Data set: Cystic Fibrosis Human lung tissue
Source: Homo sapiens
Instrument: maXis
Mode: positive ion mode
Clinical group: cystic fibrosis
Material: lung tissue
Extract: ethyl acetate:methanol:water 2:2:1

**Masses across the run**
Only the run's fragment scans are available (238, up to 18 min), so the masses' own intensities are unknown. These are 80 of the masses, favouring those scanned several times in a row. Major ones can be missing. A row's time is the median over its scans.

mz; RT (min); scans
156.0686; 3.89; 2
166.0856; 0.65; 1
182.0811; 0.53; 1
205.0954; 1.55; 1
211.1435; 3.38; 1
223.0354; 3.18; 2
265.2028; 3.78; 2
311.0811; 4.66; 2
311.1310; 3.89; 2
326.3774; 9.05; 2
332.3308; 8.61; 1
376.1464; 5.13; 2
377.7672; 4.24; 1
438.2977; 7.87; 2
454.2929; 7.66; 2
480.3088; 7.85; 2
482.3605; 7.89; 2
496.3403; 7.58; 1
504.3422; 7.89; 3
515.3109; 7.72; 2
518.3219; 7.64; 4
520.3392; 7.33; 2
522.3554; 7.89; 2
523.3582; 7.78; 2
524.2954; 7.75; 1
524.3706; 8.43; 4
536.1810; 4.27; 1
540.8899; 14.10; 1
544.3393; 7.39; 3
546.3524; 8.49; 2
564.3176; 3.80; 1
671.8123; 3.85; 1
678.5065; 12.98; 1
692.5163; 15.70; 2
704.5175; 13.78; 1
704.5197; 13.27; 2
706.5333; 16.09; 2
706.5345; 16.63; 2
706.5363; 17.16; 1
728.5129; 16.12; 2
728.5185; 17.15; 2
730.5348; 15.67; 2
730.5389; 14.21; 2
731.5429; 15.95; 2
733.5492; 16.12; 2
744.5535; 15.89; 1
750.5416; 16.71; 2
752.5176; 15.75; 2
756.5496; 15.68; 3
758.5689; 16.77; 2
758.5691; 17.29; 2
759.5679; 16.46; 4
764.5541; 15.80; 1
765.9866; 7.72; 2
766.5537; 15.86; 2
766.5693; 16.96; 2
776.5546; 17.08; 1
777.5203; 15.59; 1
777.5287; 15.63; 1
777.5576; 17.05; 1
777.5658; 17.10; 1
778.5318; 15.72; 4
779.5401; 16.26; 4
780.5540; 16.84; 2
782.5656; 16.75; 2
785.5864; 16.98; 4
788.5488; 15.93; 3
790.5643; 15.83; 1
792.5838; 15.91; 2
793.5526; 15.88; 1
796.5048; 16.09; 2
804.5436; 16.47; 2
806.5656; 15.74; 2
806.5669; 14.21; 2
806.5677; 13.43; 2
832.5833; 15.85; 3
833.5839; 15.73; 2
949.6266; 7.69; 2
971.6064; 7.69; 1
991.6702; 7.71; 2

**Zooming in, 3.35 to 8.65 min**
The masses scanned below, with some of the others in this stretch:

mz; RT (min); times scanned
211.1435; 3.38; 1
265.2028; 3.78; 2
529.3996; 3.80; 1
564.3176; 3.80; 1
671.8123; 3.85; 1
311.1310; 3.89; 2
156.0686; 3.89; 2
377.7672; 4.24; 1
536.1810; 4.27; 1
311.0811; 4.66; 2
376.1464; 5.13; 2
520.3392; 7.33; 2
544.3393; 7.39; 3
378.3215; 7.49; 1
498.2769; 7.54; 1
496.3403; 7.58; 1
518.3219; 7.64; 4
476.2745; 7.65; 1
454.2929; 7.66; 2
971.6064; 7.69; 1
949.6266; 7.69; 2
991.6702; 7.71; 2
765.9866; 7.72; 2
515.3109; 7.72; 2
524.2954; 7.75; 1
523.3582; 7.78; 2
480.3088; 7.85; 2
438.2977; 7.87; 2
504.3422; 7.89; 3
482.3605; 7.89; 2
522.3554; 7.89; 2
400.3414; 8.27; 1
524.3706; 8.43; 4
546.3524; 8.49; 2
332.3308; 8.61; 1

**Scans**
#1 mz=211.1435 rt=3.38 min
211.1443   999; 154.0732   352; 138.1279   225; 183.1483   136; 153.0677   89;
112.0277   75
[M+H]+ of C11H18N2O2; a weak lead is Cyclo(proline-leucine), CC(C)CC1NC(=O)C2CCCN2C1=O or something close to it. Estimated probability 0.68. Class: Carboxylic acids and derivatives.
Peak formulas, by exact mass: 138.1279 C9H16N+ loss of C2H3NO2; 183.1483 C10H19N2O+ loss of CO; 211.1443 C11H19N2O2+ (precursor)

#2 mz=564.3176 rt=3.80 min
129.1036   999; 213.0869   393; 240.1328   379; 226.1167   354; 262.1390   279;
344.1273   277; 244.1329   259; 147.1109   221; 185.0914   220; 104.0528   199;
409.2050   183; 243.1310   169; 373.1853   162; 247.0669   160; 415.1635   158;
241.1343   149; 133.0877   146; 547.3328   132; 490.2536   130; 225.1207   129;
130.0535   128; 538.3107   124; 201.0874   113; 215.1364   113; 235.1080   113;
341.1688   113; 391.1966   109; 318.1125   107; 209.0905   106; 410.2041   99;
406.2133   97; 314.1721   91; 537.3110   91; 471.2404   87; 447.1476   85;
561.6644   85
By mass alone: 147.1109 C6H15N2O2+, 129.1036 C6H13N2O+. Formula: undetermined. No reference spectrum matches.

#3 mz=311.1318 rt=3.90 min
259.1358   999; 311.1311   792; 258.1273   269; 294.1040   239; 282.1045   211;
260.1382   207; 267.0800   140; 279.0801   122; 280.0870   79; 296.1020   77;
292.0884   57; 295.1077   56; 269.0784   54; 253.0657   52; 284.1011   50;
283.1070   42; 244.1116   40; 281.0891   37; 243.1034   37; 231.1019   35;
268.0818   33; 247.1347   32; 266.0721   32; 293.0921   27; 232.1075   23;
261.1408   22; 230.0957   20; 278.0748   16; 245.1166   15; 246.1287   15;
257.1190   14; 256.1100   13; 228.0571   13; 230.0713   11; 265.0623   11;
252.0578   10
Likely Desloratadine, Clc1ccc2c(c1)CCc1cccnc1C2=C1CCNCC1 (C19H19ClN2, [M+H]+). Estimated probability 0.83.
Possible structures for C19H19ClN2 [M+H]+ (probability): 83% Desloratadine, Clc1ccc2c(c1)CCc1cccnc1C2=C1CCNCC1; 4% Clc1ccc2c(c1)CCc1ccncc1C2=C1CCNCC1; 13% something else
Peak formulas, by exact mass: 280.0870 C18H15ClN+ loss of CH5N; 282.1045 C18H17ClN+ loss of CH3N; 294.1040 C19H17ClN+ loss of NH3; 311.1311 C19H20ClN2+ (precursor)

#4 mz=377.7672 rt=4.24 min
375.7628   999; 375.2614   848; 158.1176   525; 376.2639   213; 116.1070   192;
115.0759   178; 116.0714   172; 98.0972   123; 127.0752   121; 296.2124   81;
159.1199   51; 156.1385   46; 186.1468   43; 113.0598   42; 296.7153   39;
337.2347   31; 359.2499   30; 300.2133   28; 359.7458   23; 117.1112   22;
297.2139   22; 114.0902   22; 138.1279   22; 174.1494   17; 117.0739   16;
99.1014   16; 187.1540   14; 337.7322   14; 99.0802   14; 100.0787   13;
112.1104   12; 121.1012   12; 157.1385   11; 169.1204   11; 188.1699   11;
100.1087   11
By mass alone: 116.0714 C5H10NO2+, 98.0972 C6H12N+. Formula: undetermined. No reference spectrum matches.

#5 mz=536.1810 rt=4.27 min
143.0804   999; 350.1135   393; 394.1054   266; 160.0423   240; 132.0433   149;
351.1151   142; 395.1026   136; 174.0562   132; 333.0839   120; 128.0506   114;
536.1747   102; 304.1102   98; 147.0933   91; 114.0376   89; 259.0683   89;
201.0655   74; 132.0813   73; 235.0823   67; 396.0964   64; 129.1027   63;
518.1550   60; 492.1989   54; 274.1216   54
[M+H]+ of C23H29N5O8S; a weak lead is CCN1CCN(C(=O)NC(C(=O)NC(C(=O)O)C2NC(C(=O)O)C(C)(C)S2)c2ccccc2)C(=O)C1=O or something close to it. Estimated probability 0.65. Class: Carboxylic acids and derivatives.
Peak formulas, by exact mass: 114.0376 C5H8NS+; 128.0506 C9H6N+; 129.1027 C6H13N2O+; 132.0433 C8H6NO+; 132.0813 C9H10N+; 143.0804 C6H11N2O2+; 147.0933 C6H15N2S+; 160.0423 C6H10NO2S+; 396.0964 C15H18N5O6S+; 536.1747 C23H30N5O8S+ (precursor)

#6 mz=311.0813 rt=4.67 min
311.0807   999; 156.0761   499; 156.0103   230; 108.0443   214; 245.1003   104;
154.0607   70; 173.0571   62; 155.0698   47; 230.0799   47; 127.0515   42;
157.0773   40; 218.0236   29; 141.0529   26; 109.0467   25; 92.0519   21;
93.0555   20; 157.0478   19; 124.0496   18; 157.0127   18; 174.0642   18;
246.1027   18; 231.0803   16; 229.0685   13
Likely Sulfadimethoxine, COc1cc(NS(=O)(=O)c2ccc(N)cc2)nc(OC)n1 (C12H14N4O4S, [M+H]+). Estimated probability 0.78.
Possible structures for C12H14N4O4S [M+H]+ (probability): 78% Sulfadimethoxine, COc1cc(NS(=O)(=O)c2ccc(N)cc2)nc(OC)n1; 9% sulphamoprine, COc1cc(OC)nc(NS(=O)(=O)c2ccc(N)cc2)n1; 5% Sulfadoxine, COc1ncnc(NS(=O)(=O)c2ccc(N)cc2)c1OC; 8% something else
Peak formulas, by exact mass: 92.0519 C3H10NS+; 108.0443 C6H6NO+; 127.0515 C5H7N2O2+; 154.0607 C6H8N3O2+ from *Nc1cc(OC)nc(OC)n1; 155.0698 C8H11O3+; 156.0103 C6H6NO2S+ from *S(=O)(=O)c1ccc(N)cc1; 156.0761 C6H10N3O2+ from *Nc1cc(OC)nc(OC)n1; 173.0571 C6H9N2O4+; 218.0236 C6H8N3O4S+ from *S(=O)(=O)Nc1cc(OC)nc(OC)n1; 311.0807 C12H15N4O4S+ (precursor)

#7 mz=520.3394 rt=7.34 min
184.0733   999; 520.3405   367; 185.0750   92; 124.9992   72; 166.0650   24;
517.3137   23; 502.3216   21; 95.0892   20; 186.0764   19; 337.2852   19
Likely formula C26H50NO7P ([M+H]+, ion C26H51NO7P+). Estimated probability 0.95. Class: Glycerophospholipids.

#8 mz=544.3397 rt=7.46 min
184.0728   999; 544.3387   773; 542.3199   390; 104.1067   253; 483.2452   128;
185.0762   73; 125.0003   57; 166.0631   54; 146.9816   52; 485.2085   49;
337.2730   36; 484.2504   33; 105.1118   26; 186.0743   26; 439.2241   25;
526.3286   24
Probably LPC 20:4, C28H50NO7P, as [M+H]+. Estimated probability 0.72.
Peak formulas, by exact mass: 104.1067 C5H14NO+; 166.0631 C5H13NO3P+; 544.3387 C28H51NO7P+ (precursor)

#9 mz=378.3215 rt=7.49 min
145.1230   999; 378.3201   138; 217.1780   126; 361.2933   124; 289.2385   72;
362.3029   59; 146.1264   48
Tentatively 1,6,11,16,21-pentaoxacyclopentacosane, C1CCOCCCCOCCCCOCCCCOCCCCOC1 (C20H40O5, [M+NH4]+). Estimated probability 0.55.
Possible structures (probability): 55% 1,6,11,16,21-pentaoxacyclopentacosane, C1CCOCCCCOCCCCOCCCCOCCCCOC1 as [M+NH4]+; 4% 4-[4-[4-[4-(4-aminobutoxy)butoxy]butoxy]butoxy]butan-1-ol, NCCCCOCCCCOCCCCOCCCCOCCCCO as [M+H]+; 41% something else
Peak formulas, by exact mass: 145.1230 C8H17O2+; 217.1780 C12H25O3+; 289.2385 C16H33O4+ loss of C4H11NO; 361.2933 C20H41O5+ loss of NH3; 378.3201 C20H44NO5+ (precursor)

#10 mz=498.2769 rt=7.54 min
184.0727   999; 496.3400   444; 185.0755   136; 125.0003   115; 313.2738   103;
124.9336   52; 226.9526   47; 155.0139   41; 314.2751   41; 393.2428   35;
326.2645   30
A weak lead: LPS 16:0, C22H44NO9P, [M+H]+. Estimated probability 0.66.
Peak formulas, by exact mass: 313.2738 C19H37O3+

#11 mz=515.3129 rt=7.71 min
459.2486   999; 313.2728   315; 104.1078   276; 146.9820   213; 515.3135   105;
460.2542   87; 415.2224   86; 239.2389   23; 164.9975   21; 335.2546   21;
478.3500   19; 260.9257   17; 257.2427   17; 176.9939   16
Losses from the precursor: C4H8 to 459.2486. By mass alone: 104.1078 C5H14NO+. Commonly read as 104.1078 (choline), though other structures fit. Formula: undetermined. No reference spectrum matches.

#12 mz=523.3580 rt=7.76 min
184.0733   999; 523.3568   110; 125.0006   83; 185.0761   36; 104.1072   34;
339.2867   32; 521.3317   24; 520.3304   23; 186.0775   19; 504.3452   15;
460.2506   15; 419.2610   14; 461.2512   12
Composition C26H53NO7P+; not identified further. What was isolated is the M+1 isotope of that ion. Estimated probability 0.93.

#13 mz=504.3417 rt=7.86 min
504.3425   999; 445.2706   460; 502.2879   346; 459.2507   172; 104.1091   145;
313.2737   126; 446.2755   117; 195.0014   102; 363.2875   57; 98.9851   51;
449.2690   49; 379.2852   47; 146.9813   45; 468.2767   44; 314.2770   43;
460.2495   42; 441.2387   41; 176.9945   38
A weak lead: LPC O-16:0, C24H52NO6P, [M+Na]+.

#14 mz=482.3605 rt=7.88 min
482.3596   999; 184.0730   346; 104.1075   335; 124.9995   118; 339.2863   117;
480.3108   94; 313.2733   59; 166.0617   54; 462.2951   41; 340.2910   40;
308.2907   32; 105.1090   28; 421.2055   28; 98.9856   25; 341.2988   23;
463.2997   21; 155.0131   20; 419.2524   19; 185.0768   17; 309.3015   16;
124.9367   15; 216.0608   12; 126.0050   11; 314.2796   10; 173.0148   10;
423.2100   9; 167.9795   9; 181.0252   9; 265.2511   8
Comes out with scan 13, and the two masses fit one molecule, C24H52NO6P, as [M+Na]+ there and [M+H]+ here. Probably LPC O-16:0, C24H52NO6P, as [M+H]+. Estimated probability 0.72.
Peak formulas, by exact mass: 98.9856 H4O4P+; 104.1075 C5H14NO+; 166.0617 C5H13NO3P+; 313.2733 C19H37O3+; 339.2863 C21H39O3+; 482.3596 C24H53NO6P+ (precursor)

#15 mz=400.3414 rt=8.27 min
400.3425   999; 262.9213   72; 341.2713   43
Tentative composition C23H46NO4+. This scan alone may not settle the call.

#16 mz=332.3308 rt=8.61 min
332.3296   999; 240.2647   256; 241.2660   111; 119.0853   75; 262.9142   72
Composition C23H42N+; not identified further.

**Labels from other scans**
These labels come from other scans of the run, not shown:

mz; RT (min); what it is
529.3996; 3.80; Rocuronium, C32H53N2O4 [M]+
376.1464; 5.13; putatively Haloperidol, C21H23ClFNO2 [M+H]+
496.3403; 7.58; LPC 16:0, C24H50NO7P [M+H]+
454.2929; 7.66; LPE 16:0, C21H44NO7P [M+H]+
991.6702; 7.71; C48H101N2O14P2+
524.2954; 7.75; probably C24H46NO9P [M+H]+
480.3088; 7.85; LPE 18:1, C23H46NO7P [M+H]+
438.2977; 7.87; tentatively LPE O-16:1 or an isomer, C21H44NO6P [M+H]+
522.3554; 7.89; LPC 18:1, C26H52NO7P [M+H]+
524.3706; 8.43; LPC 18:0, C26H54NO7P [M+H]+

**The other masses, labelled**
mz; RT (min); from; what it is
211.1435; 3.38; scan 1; tentatively Cyclo(proline-leucine) or an isomer, C11H18N2O2 [M+H]+
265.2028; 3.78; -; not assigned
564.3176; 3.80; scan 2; not assigned
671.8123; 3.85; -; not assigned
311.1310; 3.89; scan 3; likely Desloratadine, C19H19ClN2 [M+H]+
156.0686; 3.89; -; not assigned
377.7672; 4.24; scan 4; not assigned
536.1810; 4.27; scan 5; tentatively CCN1CCN(C(=O)NC(C(=O)NC(C(=O)O)C2NC(C(=O)O)C(C)(C)S2)c2ccccc2)C(=O)C1=O or an isomer, C23H29N5O8S [M+H]+
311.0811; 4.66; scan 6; likely Sulfadimethoxine, C12H14N4O4S [M+H]+, often an added standard
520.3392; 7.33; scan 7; probably C26H50NO7P [M+H]+
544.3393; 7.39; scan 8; likely LPC 20:4, C28H50NO7P [M+H]+
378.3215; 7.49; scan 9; tentatively 1,6,11,16,21-pentaoxacyclopentacosane, C20H40O5 [M+NH4]+, usually a lab contaminant
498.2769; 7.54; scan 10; tentatively LPS 16:0, C22H44NO9P [M+H]+
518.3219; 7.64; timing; probably [M+Na]+ of the molecule that gives 496.3403 (LPC 16:0)
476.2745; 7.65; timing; probably [M+Na]+ of the molecule that gives 454.2929 (LPE 16:0)
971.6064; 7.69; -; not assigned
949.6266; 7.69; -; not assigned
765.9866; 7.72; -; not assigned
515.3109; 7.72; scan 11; not assigned
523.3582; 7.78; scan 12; perhaps an isotope peak of C26H53NO7P+
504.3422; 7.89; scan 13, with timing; probably [M+Na]+ of the molecule that gives 482.3605 (likely LPC O-16:0)
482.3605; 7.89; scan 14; likely LPC O-16:0, C24H52NO6P [M+H]+
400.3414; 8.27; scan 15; tentatively C23H46NO4+
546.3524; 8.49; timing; probably [M+Na]+ of the molecule that gives 524.3706 (LPC 18:0)
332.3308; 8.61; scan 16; probably C23H42N+

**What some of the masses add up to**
- At 7.58 min, 2 masses probably come from one molecule, LPC 16:0 (C24H50NO7P): 496.3403 [M+H]+ and 518.3219 [M+Na]+.
- At 7.66 min, 2 masses probably come from one molecule, LPE 16:0 (C21H44NO7P): 454.2929 [M+H]+ and 476.2745 [M+Na]+.
- At 7.89 min, 2 masses probably come from one molecule, likely LPC O-16:0 (C24H52NO6P): 482.3605 [M+H]+ and 504.3422 [M+Na]+.
- At 8.43 min, 2 masses probably come from one molecule, LPC 18:0 (C26H54NO7P): 524.3706 [M+H]+ and 546.3524 [M+Na]+.